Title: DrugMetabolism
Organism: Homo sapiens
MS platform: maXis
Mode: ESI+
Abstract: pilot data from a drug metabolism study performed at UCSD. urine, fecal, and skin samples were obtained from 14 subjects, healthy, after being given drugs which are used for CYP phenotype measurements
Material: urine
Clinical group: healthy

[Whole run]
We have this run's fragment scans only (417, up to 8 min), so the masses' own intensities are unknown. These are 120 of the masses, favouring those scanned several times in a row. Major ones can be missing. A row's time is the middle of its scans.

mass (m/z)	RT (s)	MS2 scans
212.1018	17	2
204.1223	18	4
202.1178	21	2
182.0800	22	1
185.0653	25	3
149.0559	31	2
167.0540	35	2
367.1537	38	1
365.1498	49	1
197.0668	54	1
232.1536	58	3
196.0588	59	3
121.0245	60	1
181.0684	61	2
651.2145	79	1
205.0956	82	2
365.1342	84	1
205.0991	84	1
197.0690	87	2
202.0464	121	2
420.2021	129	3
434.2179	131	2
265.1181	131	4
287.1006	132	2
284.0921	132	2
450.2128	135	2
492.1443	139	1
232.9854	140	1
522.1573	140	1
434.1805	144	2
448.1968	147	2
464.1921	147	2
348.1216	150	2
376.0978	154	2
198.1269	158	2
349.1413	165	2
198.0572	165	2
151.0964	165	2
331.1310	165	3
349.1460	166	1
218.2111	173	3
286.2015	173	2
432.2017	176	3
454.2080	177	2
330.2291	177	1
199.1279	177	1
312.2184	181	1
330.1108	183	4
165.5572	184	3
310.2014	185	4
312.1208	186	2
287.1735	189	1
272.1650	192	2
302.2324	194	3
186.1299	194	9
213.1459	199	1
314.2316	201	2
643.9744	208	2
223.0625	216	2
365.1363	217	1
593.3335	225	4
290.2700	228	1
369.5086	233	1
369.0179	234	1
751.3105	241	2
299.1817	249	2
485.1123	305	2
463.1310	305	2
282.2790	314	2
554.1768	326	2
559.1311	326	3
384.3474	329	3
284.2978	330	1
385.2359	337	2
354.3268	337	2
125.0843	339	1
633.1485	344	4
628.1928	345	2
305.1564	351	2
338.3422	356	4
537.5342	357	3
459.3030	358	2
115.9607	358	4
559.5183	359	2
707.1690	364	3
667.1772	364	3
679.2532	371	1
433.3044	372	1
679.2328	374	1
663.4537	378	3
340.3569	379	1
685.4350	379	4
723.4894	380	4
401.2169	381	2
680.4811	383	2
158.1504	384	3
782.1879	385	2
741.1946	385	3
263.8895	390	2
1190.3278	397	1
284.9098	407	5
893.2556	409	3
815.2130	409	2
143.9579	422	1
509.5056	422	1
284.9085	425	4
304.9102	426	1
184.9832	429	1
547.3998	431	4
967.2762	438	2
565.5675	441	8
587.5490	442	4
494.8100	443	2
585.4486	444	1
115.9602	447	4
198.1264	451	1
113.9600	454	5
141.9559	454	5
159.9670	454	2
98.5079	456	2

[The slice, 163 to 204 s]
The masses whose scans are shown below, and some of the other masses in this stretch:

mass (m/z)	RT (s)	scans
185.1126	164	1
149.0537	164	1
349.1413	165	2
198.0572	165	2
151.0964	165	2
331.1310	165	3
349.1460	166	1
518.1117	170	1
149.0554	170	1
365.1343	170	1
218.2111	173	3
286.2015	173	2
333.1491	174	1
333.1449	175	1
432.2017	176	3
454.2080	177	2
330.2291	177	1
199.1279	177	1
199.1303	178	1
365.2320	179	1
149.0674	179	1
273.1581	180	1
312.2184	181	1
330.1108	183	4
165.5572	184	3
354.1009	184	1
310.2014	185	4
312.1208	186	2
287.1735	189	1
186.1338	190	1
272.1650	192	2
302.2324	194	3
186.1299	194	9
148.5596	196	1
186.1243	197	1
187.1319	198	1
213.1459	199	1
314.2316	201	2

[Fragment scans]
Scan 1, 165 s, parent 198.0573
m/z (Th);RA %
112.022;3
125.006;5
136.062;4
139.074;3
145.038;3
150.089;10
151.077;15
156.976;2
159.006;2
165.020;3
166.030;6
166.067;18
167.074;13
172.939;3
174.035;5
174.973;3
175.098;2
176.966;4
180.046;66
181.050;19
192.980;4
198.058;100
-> Tentative composition C9H12NO2S+. Confidence 0.50.
Peak assignments: 198.058: C9H12NO2S+ precursor; 180.046: C9H10NOS+ (loss of H2O); 166.030: C8H8NOS+ (loss of CH4O); 150.089: C9H12NO+ (loss of OS); 139.074: C8H11O2+ (loss of CHNS); 125.006: C6H5OS+ (loss of C3H7NO); 112.022: C5H6NS+ (loss of C4H6O2)

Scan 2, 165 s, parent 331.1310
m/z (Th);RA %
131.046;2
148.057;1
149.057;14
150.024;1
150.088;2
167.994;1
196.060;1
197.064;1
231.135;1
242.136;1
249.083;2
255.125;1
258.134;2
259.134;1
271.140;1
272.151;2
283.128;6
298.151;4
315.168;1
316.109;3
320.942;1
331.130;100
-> Losses from the precursor: CH4S to 283.128. Tentative formulas, best first: C14H23N2O5S+ 0.09.

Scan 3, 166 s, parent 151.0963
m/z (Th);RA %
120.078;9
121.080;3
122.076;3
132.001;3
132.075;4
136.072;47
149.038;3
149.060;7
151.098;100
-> Tentative formulas, best first: C6H15O4+ 0.13.

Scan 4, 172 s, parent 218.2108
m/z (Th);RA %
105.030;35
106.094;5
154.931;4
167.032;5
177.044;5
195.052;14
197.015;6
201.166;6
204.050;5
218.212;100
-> Tentative composition C12H28NO2+. This scan alone may not settle the call.

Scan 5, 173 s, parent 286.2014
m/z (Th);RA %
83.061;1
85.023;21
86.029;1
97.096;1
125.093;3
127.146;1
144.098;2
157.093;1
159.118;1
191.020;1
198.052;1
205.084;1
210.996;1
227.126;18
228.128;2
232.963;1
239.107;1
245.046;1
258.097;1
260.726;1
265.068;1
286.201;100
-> Composition C15H28NO4+; not identified further. This scan alone may not settle the call.

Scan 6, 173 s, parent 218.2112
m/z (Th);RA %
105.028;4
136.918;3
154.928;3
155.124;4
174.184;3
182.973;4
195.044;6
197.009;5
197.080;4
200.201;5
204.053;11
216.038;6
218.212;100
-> Tentative composition C12H28NO2+. This scan alone may not settle the call.

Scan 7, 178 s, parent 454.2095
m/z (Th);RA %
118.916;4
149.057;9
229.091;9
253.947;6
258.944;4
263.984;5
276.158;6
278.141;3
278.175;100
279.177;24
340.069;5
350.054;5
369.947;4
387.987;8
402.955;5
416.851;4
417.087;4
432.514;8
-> C22H32NO9+; most likely C22H31NO9 as [M+H]+. No structure assigned. This scan alone may not settle the call. Confidence 0.89.
Chance of each structure for C22H31NO9 [M+H]+: O=C(O)C1OC(Oc2cc(CCCCC(=O)N3CCCCC3)ccc2O)C(O)C(O)C1O (in silico) 7%; O=C(O)C1OC(Oc2ccc(CCCCC(=O)N3CCCCC3)cc2O)C(O)C(O)C1O (in silico) 7%; something else 86%
Peak assignments: 278.175: C16H24NO3+; 276.158: C16H22NO3+; 229.091: C7H17O8+

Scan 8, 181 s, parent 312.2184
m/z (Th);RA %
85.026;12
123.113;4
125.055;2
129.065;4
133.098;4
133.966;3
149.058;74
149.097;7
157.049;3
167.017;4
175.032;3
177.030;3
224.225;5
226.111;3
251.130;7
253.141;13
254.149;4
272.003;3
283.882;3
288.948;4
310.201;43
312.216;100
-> Tentative composition C17H30NO4+. The call may need more than this one scan. Confidence 0.61.
Peak assignments: 312.216: C17H30NO4+ precursor; 253.141: C14H21O4+ (loss of C3H9N); 157.049: C7H9O4+; 149.097: C10H13O+; 149.058: C9H9O2+; 85.026: C4H5O2+

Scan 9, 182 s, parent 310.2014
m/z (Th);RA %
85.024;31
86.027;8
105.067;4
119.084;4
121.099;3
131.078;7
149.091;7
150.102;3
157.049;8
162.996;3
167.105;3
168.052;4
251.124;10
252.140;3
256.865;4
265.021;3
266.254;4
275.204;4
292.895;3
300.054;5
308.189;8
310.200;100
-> Tentative composition C17H28NO4+.

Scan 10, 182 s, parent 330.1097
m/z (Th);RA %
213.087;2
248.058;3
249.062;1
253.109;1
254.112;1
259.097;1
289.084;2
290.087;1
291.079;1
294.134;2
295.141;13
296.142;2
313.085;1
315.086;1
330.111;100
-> Tentative composition C16H17ClN5O+. Confidence 0.63.
Peak assignments: 330.111: C16H17ClN5O+ precursor; 313.085: C16H14ClN4O+ (loss of NH3); 294.134: C16H16N5O+ (loss of HCl); 289.084: C14H14ClN4O+ (loss of C2H3N); 259.097: C15H16ClN2+ (loss of CHN3O); 253.109: C14H13N4O+ (loss of C2H4ClN); 248.058: C12H11ClN3O+ (loss of C4H6N2)

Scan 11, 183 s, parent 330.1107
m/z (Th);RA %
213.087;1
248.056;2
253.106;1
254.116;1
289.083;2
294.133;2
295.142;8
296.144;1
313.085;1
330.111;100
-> Tentative composition C16H17ClN5O+. Confidence 0.63.
Peak assignments: 330.111: C16H17ClN5O+ precursor; 313.085: C16H14ClN4O+ (loss of NH3); 294.133: C16H16N5O+ (loss of HCl); 289.083: C14H14ClN4O+ (loss of C2H3N); 253.106: C14H13N4O+ (loss of C2H4ClN); 248.056: C12H11ClN3O+ (loss of C4H6N2)

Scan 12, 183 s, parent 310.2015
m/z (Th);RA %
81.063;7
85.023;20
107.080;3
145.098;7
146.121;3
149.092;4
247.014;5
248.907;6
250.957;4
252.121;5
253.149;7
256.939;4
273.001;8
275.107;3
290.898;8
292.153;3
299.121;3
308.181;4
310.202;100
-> Composition C17H28NO4+; not identified further. This scan alone may not settle the call.

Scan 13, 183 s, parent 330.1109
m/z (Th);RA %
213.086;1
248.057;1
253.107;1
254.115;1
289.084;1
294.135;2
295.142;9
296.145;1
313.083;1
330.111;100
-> Tentative composition C16H17ClN5O+. Confidence 0.63.
Peak assignments: 330.111: C16H17ClN5O+ precursor; 313.083: C16H14ClN4O+ (loss of NH3); 294.135: C16H16N5O+ (loss of HCl); 289.084: C14H14ClN4O+ (loss of C2H3N); 253.107: C14H13N4O+ (loss of C2H4ClN); 248.057: C12H11ClN3O+ (loss of C4H6N2)

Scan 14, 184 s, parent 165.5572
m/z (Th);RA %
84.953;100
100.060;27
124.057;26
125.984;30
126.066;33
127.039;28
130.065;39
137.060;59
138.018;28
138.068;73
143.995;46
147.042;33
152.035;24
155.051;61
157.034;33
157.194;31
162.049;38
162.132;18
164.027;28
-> Unknown.

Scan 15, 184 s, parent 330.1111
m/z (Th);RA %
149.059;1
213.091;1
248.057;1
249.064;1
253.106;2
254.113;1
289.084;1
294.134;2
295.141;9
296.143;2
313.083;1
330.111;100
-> Tentative composition C16H17ClN5O+. Confidence 0.63.
Peak assignments: 330.111: C16H17ClN5O+ precursor; 313.083: C16H14ClN4O+ (loss of NH3); 294.134: C16H16N5O+ (loss of HCl); 289.084: C14H14ClN4O+ (loss of C2H3N); 253.106: C14H13N4O+ (loss of C2H4ClN); 248.057: C12H11ClN3O+ (loss of C4H6N2); 149.059: C4H10ClN4+

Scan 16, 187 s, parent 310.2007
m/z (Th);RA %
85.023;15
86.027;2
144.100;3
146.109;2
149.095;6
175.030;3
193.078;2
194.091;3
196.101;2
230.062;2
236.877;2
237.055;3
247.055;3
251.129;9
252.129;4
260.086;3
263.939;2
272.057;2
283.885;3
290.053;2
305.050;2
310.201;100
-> Composition C17H28NO4+; not identified further. This scan alone may not settle the call.

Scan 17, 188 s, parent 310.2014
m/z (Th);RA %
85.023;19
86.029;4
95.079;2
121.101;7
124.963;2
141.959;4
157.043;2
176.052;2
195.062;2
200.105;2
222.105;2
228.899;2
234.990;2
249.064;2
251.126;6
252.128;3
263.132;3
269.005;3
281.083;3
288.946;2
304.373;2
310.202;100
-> Composition C17H28NO4+; not identified further. This scan alone may not settle the call.

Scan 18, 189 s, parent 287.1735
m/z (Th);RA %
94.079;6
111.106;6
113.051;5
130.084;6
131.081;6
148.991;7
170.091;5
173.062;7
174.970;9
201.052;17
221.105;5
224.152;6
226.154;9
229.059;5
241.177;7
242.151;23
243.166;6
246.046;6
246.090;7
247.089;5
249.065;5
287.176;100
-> Tentative composition C17H23N2O2+. This ion alone may not settle the call.

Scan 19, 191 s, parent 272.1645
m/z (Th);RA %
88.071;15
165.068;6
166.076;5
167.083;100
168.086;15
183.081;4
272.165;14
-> Composition C17H22NO2+; not identified further. Confidence 0.96. Likely class: Benzene and substituted derivatives. This scan alone may not settle the call.
Peak assignments: 272.165: C17H22NO2+ precursor; 183.081: C13H11O+ (loss of C4H11NO); 167.083: C13H11+

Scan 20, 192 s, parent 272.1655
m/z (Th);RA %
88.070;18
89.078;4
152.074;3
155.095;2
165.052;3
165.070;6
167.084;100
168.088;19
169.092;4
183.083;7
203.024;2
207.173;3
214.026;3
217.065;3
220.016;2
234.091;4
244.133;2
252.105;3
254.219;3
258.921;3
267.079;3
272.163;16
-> Tentative composition C17H22NO2+. This scan alone may not settle the call. Confidence 0.77.
Peak assignments: 272.163: C17H22NO2+ precursor; 167.084: C13H11+

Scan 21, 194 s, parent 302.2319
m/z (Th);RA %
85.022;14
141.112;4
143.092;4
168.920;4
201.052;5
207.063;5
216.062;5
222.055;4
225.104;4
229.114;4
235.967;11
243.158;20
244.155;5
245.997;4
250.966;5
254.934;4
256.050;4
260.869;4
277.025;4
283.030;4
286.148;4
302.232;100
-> Tentative composition C16H32NO4+. This scan alone may not settle the call.

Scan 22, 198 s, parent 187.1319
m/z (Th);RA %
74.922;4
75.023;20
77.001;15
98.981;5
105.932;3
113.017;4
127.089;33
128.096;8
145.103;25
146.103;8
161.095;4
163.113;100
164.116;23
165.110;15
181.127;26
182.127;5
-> Tentative composition C10H19O3+. This ion alone may not settle the call. Some main peaks are unassigned, so the spectrum may be mixed.

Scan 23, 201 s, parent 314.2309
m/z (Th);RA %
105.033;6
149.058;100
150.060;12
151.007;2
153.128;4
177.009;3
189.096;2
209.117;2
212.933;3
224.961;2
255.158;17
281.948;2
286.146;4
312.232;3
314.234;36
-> Tentative composition C17H32NO4+. Confidence 0.89. Likely class: Fatty Acyls. This scan alone may not settle the call.
Peak assignments: 255.158: C14H23O4+ (loss of C3H9N); 149.058: C9H9O2+; 105.033: C7H5O+

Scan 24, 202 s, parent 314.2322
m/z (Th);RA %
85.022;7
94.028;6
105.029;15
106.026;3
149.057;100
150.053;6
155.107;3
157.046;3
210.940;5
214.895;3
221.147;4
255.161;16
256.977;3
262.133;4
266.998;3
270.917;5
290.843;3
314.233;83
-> Tentative composition C17H32NO4+. This scan alone may not settle the call. Some main peaks are unassigned, so the spectrum may be mixed.

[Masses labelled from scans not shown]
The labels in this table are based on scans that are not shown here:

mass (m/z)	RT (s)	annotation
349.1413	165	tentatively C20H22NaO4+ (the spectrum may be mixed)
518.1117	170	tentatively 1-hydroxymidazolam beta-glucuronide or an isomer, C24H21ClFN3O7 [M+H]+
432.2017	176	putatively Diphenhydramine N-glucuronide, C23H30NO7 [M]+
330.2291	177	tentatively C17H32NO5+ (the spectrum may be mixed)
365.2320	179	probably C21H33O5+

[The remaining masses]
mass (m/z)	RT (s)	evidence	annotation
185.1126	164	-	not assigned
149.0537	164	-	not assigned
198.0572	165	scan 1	tentatively C9H12NO2S+
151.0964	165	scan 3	not assigned
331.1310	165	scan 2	not assigned
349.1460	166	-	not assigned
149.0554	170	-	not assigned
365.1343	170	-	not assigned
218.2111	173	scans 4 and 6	tentatively C12H28NO2+
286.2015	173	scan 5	probably C15H28NO4+
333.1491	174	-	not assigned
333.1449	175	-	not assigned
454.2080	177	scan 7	probably C22H31NO9 [M+H]+
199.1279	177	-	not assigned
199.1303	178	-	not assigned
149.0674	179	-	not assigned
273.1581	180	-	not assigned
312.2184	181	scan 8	tentatively C17H30NO4+
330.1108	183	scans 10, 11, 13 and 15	tentatively C16H17ClN5O+
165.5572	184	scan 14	not assigned
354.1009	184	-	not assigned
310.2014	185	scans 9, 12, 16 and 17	tentatively C17H28NO4+
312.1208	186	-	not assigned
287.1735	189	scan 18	tentatively C17H23N2O2+
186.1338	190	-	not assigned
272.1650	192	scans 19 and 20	probably C17H22NO2+
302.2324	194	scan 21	tentatively C16H32NO4+
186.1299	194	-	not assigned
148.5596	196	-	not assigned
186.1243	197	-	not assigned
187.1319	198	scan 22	tentatively C10H19O3+ (the spectrum may be mixed)
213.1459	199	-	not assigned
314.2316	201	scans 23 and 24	tentatively C17H32NO4+